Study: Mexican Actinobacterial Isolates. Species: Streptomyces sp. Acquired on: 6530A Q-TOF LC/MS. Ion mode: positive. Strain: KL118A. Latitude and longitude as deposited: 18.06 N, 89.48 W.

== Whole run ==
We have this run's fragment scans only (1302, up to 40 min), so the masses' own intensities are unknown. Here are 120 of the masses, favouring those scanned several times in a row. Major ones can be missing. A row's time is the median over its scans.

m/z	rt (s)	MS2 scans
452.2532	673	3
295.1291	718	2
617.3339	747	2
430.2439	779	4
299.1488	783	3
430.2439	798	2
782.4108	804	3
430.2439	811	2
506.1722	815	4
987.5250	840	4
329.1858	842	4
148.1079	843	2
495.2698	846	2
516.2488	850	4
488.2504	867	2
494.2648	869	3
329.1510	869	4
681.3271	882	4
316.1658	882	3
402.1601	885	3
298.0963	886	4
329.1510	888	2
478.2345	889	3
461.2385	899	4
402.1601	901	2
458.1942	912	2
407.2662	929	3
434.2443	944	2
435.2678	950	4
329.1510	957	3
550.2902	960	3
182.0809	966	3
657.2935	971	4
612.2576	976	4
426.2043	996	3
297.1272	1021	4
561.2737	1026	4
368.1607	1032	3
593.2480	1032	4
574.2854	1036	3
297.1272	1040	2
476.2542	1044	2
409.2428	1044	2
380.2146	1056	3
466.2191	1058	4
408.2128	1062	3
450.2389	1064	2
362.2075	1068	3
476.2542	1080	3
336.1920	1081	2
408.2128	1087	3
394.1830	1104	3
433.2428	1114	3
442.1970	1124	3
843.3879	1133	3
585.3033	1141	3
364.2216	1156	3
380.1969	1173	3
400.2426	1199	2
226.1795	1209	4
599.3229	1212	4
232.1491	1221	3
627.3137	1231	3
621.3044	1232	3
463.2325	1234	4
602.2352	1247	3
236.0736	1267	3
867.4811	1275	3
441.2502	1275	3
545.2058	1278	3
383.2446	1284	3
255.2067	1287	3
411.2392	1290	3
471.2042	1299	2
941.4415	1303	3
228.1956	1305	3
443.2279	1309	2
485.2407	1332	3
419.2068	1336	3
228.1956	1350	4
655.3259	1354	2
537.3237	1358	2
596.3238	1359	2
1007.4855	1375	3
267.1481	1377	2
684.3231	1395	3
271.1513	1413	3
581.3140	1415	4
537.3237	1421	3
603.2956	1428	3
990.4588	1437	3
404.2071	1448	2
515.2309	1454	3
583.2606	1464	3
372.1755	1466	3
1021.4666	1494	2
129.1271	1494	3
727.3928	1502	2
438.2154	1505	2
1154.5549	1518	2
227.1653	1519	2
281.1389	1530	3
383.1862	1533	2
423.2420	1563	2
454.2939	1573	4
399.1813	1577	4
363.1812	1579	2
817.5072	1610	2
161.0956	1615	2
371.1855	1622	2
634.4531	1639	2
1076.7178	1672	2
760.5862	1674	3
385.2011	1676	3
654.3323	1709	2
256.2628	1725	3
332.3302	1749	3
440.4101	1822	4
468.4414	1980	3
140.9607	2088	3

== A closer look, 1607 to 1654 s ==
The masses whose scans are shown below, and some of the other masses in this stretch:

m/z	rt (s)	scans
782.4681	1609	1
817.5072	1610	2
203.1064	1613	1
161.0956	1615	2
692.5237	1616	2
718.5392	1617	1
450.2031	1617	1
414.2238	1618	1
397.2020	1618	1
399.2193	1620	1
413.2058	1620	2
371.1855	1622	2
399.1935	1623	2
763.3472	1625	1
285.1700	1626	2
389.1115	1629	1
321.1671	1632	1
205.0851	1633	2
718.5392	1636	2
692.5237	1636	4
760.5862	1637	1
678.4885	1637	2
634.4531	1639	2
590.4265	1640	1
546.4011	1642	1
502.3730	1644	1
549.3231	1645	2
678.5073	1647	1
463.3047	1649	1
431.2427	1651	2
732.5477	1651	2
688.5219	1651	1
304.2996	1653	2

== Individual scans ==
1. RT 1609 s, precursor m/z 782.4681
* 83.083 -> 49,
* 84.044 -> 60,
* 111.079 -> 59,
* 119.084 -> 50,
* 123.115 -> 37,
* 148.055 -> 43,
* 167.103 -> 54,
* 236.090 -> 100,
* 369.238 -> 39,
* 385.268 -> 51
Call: Tentative composition C41H68NO13+. Estimated probability 0.80.
Annotated peaks: 111.079 = C7H11O+; 119.084 = C9H11+; 123.115 = C9H15+; 236.090 = C12H14NO4+; 369.238 = C24H33O3+; 385.268 = C25H37O3+

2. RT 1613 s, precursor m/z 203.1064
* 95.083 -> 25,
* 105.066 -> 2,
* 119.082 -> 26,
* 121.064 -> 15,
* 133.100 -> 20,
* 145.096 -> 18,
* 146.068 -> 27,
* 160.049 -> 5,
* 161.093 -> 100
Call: Ion formula C13H15O2+; adduct and structure open. This scan alone may not settle the call. Estimated probability 0.97.
Annotated peaks: 121.064 = C8H9O+ (loss of C5H6O); 133.100 = C10H13+ (loss of C3H2O2); 161.093 = C11H13O+ (loss of C2H2O)

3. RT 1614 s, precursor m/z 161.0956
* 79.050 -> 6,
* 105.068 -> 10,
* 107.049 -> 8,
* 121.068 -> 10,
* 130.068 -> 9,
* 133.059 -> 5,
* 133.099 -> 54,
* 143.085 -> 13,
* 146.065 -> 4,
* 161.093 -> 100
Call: C11H13O+; most likely C11H12O as [M+H]+. No structure assigned. Estimated probability 0.87.
Annotated peaks: 105.068 = C8H9+ (loss of C3H4O); 107.049 = C7H7O+ (loss of C4H6); 133.099 = C10H13+ (loss of CO); 143.085 = C11H11+ (loss of H2O); 161.093 = C11H13O+ (precursor)
Structure candidates for C11H12O [M+H]+, most likely first: 0.20 bicyclo[4.4.1]undeca-3,7,9-trien-2-one, O=C1C=CCC2C=CC=CC1C2; 0.11 8-methylidenebicyclo[4.3.1]deca-2,4-dien-10-one, C=C1CC2C=CC=CC(C1)C2=O; 0.08 10-methyltricyclo[5.3.0.02,10]deca-3,5-dien-9-one, CC12C(=O)CC3C=CC=CC1C32; 0.61 something else

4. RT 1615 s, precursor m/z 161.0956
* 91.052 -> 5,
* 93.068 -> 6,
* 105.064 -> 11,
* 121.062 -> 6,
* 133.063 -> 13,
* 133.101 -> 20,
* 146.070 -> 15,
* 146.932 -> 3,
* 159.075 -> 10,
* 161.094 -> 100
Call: C11H13O+; most likely C11H12O as [M+H]+. No structure assigned. Estimated probability 0.79.
Annotated peaks: 91.052 = C7H7+ (loss of C4H6O); 93.068 = C7H9+ (loss of C4H4O); 121.062 = C8H9O+ (loss of C3H4); 133.063 = C9H9O+ (loss of C2H4); 133.101 = C10H13+ (loss of CO); 161.094 = C11H13O+ (precursor)
Structure candidates for C11H12O [M+H]+, most likely first: 0.34 6,7-dimethyl-2H-chromene, Cc1cc2c(cc1C)OCC=C2; 0.09 2-(4-methylhex-5-en-1-ynyl)furan, C=CC(C)CC#Cc1ccco1; 0.04 2-[(1Z)-buta-1,3-dienyl]-4-methylphenol, C=CC=Cc1cc(C)ccc1O; 0.53 something else

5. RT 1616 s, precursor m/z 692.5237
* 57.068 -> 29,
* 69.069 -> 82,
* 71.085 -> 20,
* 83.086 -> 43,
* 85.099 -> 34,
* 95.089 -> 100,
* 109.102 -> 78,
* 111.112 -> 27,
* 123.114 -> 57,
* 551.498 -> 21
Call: Ion formula C37H75NO8P+; adduct and structure open. Estimated probability 0.90. Likely class: Glycerophospholipids. This scan alone may not settle the call.
Annotated peaks: 69.069 = C5H9+; 71.085 = C5H11+; 83.086 = C6H11+; 85.099 = C6H13+; 109.102 = C8H13+; 123.114 = C9H15+; 551.498 = C35H67O4+

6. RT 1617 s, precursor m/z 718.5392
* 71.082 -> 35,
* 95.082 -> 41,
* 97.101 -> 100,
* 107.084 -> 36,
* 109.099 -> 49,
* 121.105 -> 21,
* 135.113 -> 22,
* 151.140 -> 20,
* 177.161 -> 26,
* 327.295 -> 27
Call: C39H77NO8P+; most likely C39H73O8P as [M+NH4]+. No structure assigned. Estimated probability 0.92. Likely class: Glycerophospholipids.
Annotated peaks: 97.101 = C7H13+; 107.084 = C8H11+; 109.099 = C8H13+; 177.161 = C13H21+

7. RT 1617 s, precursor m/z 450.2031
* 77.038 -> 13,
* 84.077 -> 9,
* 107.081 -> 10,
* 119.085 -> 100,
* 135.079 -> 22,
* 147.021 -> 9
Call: Ranked ion formulas (unconfirmed): C25H28N3O5+, score 0.16. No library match.

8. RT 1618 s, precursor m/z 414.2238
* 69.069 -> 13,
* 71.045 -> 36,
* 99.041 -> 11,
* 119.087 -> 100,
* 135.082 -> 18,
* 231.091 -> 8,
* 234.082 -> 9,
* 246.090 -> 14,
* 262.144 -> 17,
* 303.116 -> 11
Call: Tentative composition C24H32NO5+. This ion alone may not settle the call. Some main peaks are unassigned, so the spectrum may be mixed.

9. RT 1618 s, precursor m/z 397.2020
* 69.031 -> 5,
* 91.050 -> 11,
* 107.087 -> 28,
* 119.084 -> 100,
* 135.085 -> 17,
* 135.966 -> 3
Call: Tentative composition C24H29O5+. Estimated probability 0.73.
Annotated peaks: 119.084 = C9H11+

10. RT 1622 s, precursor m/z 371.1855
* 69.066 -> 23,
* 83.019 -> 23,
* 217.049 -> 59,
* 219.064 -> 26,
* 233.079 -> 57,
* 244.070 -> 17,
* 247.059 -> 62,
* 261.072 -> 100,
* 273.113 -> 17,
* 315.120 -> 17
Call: Tentative: Furaquinocin C (C22H26O5, [M+H]+), COC1=C(C)C(=O)c2c(cc(O)c3c2OC(C)C3(C)CCC=C(C)C)C1=O, or a close isomer. (Naphthofurans).
Annotated peaks: 217.049 = C12H9O4+; 219.064 = C12H11O4+; 233.079 = C13H13O4+; 247.059 = C13H11O5+; 261.072 = C14H13O5+; 273.113 = C16H17O4+ (loss of C6H10O); 315.120 = C18H19O5+ (loss of C4H8)

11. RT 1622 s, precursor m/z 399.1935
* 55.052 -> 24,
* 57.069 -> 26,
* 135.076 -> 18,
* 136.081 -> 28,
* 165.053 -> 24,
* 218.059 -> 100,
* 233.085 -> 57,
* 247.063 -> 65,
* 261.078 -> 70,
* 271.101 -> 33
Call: Fragments with one fitting formula: 57.069 C4H9+, 55.052 C4H7+. No confident formula. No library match.

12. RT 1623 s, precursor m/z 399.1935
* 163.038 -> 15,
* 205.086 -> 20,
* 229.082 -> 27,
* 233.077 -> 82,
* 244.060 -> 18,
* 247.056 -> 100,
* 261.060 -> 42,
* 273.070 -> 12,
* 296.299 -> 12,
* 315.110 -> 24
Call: Ranked ion formulas (unconfirmed): C22H27N2O5+, score 0.13. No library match.

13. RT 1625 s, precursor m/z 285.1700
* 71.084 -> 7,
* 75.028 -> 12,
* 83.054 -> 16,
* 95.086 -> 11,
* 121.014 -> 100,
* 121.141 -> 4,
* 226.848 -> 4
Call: Ranked ion formulas (unconfirmed): C16H21N4O+, score 0.52. Top candidate: [M+H]+ of C16H20N4O. Assuming C16H21N4O+: fragments: 121.014 C4HN4O+, 95.086 C7H11+, 71.084 C5H11+. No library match.

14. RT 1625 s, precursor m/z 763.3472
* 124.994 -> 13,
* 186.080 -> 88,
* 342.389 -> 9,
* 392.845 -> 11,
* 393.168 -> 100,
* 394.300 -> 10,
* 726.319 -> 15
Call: Elutes with scan 10, and together they fit one molecule, C22H26O5, as [M+H]+ there and [2M+Na]+ here. That would make the ion C44H52NaO10+.

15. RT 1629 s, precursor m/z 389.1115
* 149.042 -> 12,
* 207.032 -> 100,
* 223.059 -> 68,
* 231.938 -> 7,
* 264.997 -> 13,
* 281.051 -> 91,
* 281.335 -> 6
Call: Likely siloxane background ion. Estimated probability 0.95.

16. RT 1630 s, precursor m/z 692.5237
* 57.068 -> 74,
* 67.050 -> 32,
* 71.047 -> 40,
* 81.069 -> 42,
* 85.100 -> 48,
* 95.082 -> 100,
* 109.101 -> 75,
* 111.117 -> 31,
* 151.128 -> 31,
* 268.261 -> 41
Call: Ion formula C37H75NO8P+; adduct and structure open. Estimated probability 0.97. Likely class: Glycerophospholipids.
Annotated peaks: 57.068 = C4H9+; 71.047 = C4H7O+; 81.069 = C6H9+; 85.100 = C6H13+; 109.101 = C8H13+; 111.117 = C8H15+; 268.261 = C17H34NO+

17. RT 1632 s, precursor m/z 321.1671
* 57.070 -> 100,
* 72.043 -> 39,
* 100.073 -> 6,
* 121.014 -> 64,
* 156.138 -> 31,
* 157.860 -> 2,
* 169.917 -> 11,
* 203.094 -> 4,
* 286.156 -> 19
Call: Fragments with one fitting formula: 72.043 C3H6NO+, 57.070 C4H9+. No confident formula. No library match.

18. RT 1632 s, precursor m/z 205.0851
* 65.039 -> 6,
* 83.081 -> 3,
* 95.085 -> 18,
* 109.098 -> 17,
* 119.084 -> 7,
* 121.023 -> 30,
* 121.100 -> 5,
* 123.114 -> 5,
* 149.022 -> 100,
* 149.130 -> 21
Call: C12H13O3+; most likely C12H12O3 as [M+H]+. No structure assigned. Estimated probability 0.79.
Annotated peaks: 65.039 = C5H5+; 119.084 = C9H11+ (loss of C3H2O3); 121.100 = C9H13+ (loss of C3O3); 149.022 = C8H5O3+ (loss of C4H8)

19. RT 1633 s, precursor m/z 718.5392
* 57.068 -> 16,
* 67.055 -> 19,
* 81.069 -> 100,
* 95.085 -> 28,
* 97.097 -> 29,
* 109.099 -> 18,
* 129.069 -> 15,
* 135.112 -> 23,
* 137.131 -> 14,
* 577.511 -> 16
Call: C39H77NO8P+; most likely C39H76NO8P as [M+H]+. No structure assigned. Estimated probability 0.90. Likely class: Glycerophospholipids.
Annotated peaks: 57.068 = C4H9+; 67.055 = C5H7+; 81.069 = C6H9+; 95.085 = C7H11+; 109.099 = C8H13+; 129.069 = C10H9+; 137.131 = C10H17+; 577.511 = C37H69O4+

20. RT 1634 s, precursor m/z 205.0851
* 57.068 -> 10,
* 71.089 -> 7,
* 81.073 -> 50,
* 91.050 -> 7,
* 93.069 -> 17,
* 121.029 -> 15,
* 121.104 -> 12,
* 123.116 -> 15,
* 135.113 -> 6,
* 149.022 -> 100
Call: Ion formula C12H13O3+; adduct and structure open. Estimated probability 0.94.
Annotated peaks: 57.068 = C4H9+; 93.069 = C7H9+; 121.029 = C7H5O2+ (loss of C5H8O); 149.022 = C8H5O3+ (loss of C4H8)
Structure candidates for C12H14O4 [M+H-H2O]+, most likely first: 0.16 Diethyl phthalate, CCOC(=O)c1ccccc1C(=O)OCC; 0.84 something else

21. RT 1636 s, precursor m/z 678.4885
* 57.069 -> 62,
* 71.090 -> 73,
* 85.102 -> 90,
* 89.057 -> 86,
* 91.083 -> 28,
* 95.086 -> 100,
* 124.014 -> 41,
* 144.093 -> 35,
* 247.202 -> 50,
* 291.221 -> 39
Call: Fragments with one fitting formula: 95.086 C7H11+, 85.102 C6H13+, 57.069 C4H9+. No confident formula. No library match.

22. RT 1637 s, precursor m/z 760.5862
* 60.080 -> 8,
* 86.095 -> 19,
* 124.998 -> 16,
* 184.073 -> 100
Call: C42H83NO8P+; most likely C42H82NO8P as [M+H]+. No structure assigned. Estimated probability 0.93. Likely class: Glycerophospholipids.
Annotated peaks: 60.080 = C3H10N+; 86.095 = C5H12N+; 124.998 = C2H6O4P+

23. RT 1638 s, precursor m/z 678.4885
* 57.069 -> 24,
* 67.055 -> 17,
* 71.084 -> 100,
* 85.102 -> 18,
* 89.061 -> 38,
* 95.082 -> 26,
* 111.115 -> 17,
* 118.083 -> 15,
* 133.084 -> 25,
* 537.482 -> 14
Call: Fragments with one fitting formula: 111.115 C8H15+, 85.102 C6H13+, 71.084 C5H11+, 67.055 C5H7+, 57.069 C4H9+. No confident formula. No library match.

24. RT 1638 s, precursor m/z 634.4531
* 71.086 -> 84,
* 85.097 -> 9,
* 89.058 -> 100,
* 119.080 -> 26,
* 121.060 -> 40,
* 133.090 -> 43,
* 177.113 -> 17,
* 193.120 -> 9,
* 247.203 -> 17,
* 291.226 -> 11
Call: Ion formula C33H64NO10+; adduct and structure open. Estimated probability 1.00.
Annotated peaks: 71.086 = C5H11+; 89.058 = C4H9O2+; 177.113 = C8H17O4+; 193.120 = C12H17O2+; 247.203 = C17H27O+; 291.226 = C19H31O2+

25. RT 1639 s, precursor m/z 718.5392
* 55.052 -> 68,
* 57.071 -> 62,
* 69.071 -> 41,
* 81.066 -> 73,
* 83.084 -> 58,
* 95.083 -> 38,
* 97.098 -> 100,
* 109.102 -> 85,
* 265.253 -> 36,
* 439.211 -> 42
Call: Ion formula C39H77NO8P+; adduct and structure open. Estimated probability 0.99. Likely class: Glycerophospholipids.
Annotated peaks: 57.071 = C4H9+; 69.071 = C5H9+; 83.084 = C6H11+; 95.083 = C7H11+; 109.102 = C8H13+; 265.253 = C18H33O+

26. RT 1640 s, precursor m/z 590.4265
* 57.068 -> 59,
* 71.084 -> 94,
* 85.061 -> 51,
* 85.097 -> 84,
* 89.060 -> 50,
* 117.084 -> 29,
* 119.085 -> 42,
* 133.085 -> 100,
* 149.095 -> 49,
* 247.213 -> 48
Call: Tentative composition C31H60NO9+. Estimated probability 0.79.
Annotated peaks: 57.068 = C4H9+; 71.084 = C5H11+; 119.085 = C9H11+; 149.095 = C10H13O+

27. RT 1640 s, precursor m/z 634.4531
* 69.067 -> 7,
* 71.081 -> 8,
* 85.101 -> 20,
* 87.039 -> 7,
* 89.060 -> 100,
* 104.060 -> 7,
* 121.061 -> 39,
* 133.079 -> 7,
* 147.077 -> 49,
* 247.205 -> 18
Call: [M+NH4]+ of C33H60O10; best candidate, uncertain: Nonoxynol-9, CCCCCCCCCc1ccc(OCCOCCOCCOCCOCCOCCOCCOCCOCCO)cc1. Estimated probability 0.66. Likely class: Phenol ethers.
Annotated peaks: 85.101 = C6H13+; 89.060 = C4H9O2+; 247.205 = C17H27O+
Structure candidates for C33H60O10 [M+NH4]+, most likely first: 0.66 Nonoxynol-9, CCCCCCCCCc1ccc(OCCOCCOCCOCCOCCOCCOCCOCCOCCO)cc1; 0.34 something else

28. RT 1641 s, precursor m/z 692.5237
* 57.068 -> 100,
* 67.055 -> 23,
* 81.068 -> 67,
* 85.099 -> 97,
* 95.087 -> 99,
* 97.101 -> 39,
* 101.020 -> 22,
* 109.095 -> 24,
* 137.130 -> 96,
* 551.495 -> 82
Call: [M+H]+ of PE 32:0, C37H74NO8P (rule-based lipid annotation).
Annotated peaks: 57.068 = C4H9+; 67.055 = C5H7+; 81.068 = C6H9+; 85.099 = C6H13+; 97.101 = C7H13+; 137.130 = C10H17+

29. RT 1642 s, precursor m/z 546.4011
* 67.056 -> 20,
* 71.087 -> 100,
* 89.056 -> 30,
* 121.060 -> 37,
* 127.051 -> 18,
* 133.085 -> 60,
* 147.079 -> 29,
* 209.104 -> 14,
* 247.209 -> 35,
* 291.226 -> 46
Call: Tentative composition C29H56NO8+. This scan alone may not settle the call. Estimated probability 0.69.
Annotated peaks: 71.087 = C5H11+; 147.079 = C10H11O+
Structure candidates for C29H52O8 [M+NH4]+, most likely first: 0.24 CCCCCCCCCc1ccc(OCCOCCOCCOCCOCCOCCOCCO)cc1; 0.76 something else

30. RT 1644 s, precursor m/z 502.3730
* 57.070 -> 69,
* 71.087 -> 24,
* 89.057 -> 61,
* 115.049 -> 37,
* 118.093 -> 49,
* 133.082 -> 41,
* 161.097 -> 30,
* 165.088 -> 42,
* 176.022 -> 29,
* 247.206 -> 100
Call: C27H52NO7+; most likely C27H48O7 as [M+NH4]+. No structure assigned.

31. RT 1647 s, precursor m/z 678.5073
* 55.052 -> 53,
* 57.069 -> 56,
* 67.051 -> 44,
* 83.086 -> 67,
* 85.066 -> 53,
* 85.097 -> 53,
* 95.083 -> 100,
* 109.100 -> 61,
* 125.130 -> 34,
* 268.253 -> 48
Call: Tentative composition C36H73NO8P+. Estimated probability 0.85. Likely class: Glycerophospholipids.
Annotated peaks: 55.052 = C4H7+; 57.069 = C4H9+; 83.086 = C6H11+; 85.066 = C5H9O+; 95.083 = C7H11+; 109.100 = C8H13+; 125.130 = C9H17+

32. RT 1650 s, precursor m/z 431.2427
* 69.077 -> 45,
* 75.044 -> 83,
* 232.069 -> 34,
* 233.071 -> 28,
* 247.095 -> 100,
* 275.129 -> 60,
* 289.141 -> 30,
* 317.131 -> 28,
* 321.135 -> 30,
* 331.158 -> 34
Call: Fragments with one fitting formula: 75.044 C3H7O2+. No confident formula. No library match.

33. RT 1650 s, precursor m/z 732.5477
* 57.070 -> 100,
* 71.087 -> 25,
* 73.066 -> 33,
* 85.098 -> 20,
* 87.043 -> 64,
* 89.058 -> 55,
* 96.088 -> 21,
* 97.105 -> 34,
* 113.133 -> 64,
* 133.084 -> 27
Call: C36H78NO13+; most likely C36H74O13 as [M+NH4]+. No structure assigned. Estimated probability 0.92.
Annotated peaks: 57.070 = C4H9+; 87.043 = C4H7O2+; 89.058 = C4H9O2+; 113.133 = C8H17+; 133.084 = C6H13O3+
Structure candidates for C36H74O13 [M+NH4]+, most likely first: 0.46 CCCCCCCCCCCCOCCOCCOCCOCCOCCOCCOCCOCCOCCOCCOCCOCCO; 0.08 CCCCCCCCOCCOCCOCCOCCOCCOCCOCCOCCOCCOCCOCCOCCOCCCC; 0.06 CCCCCCCCCCCCOCCCOCOCCOCCOCCOCCOCCOCCOCCOCCOCCOCCO; 0.05 CCCCCCOCCOCCOCCOCCOCCOCCOCCOCCOCCOCCOCCOCCOCCCCCC; 0.05 CCCCCCCCCCCCC(O)COCCOCCOCCOCCOCCOCCOCCOCCOCCOCCOCCO; 0.30 something else

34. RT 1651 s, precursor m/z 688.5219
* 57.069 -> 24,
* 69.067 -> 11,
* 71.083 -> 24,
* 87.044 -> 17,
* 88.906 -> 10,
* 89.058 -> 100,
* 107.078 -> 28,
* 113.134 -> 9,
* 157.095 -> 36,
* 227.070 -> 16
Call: Tentative composition C34H74NO12+. Estimated probability 0.53.
Annotated peaks: 57.069 = C4H9+; 71.083 = C5H11+; 87.044 = C4H7O2+; 89.058 = C4H9O2+; 227.070 = C14H11O3+
Structure candidates for C34H70O12 [M+NH4]+, most likely first: 0.17 CCCCCCCCCCCCOCCOCCOCCOCCOCCOCCOCCOCCOCCOCCOCCO; 0.83 something else

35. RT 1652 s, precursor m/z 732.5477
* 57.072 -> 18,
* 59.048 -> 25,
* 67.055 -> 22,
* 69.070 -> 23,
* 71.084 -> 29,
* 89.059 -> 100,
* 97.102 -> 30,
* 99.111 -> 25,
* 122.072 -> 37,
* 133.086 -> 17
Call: [M+NH4]+ of C36H74O13; a weak lead is CCCCCCCCCCCCOCCOCCOCCOCCOCCOCCOCCOCCOCCOCCOCCOCCO or something close to it. Estimated probability 0.60.
Annotated peaks: 59.048 = C3H7O+; 67.055 = C5H7+; 69.070 = C5H9+; 71.084 = C5H11+; 89.059 = C4H9O2+; 97.102 = C7H13+; 133.086 = C6H13O3+

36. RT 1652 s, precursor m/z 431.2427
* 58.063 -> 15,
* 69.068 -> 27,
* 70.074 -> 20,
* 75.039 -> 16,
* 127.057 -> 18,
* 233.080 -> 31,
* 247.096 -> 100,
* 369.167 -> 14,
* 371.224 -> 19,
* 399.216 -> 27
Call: Neutral losses: CH4O to 399.216. Fragments with one fitting formula: 69.068 C5H9+, 58.063 C3H8N+. No confident formula. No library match.

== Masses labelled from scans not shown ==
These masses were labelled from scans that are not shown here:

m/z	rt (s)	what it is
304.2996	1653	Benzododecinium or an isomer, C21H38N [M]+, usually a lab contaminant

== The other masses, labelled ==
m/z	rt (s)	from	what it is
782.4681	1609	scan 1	tentatively C41H68NO13+
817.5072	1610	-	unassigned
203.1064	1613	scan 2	probably C13H15O2+
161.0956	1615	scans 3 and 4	probably C11H12O [M+H]+
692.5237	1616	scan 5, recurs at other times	probably C37H75NO8P+ (perhaps background, or a peak's tail)
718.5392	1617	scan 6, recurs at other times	probably C39H73O8P [M+NH4]+ (perhaps background, or a peak's tail)
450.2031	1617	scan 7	unassigned
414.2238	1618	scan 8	tentatively C24H32NO5+ (the spectrum may be mixed)
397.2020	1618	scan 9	tentatively C24H29O5+
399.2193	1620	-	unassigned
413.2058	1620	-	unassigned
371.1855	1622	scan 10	tentatively Furaquinocin C or an isomer, C22H26O5 [M+H]+
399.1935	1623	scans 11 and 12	unassigned
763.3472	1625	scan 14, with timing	probably [2M+Na]+ of the molecule that gives 371.1855 (tentatively Furaquinocin C or an isomer)
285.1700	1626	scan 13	unassigned
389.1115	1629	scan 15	probably a siloxane background ion
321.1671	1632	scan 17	unassigned
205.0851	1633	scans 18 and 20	probably C12H12O3 [M+H]+
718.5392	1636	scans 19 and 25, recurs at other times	probably C39H76NO8P [M+H]+ (perhaps background, or a peak's tail)
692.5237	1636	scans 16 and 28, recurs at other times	PE 32:0, C37H74NO8P [M+H]+ (perhaps background, or a peak's tail)
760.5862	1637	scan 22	probably C42H82NO8P [M+H]+
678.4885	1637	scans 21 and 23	unassigned
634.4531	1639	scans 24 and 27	tentatively Nonoxynol-9, C33H60O10 [M+NH4]+, usually a lab contaminant
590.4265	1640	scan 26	tentatively C31H60NO9+
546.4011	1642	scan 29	tentatively C29H56NO8+
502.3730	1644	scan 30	probably C27H48O7 [M+NH4]+
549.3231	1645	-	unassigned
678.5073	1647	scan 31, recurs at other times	tentatively C36H73NO8P+ (perhaps background, or a peak's tail)
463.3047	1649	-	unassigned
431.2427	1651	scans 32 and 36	unassigned
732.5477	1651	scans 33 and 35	tentatively CCCCCCCCCCCCOCCOCCOCCOCCOCCOCCOCCOCCOCCOCCOCCOCCO or an isomer, C36H74O13 [M+NH4]+, usually a lab contaminant
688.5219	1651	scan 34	tentatively C34H74NO12+, in a PEG-type series, so probably a contaminant

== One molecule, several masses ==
- At 1622 s, 2 masses probably come from one molecule, tentatively Furaquinocin C or an isomer (C22H26O5): 371.1855 [M+H]+ and 763.3472 [2M+Na]+.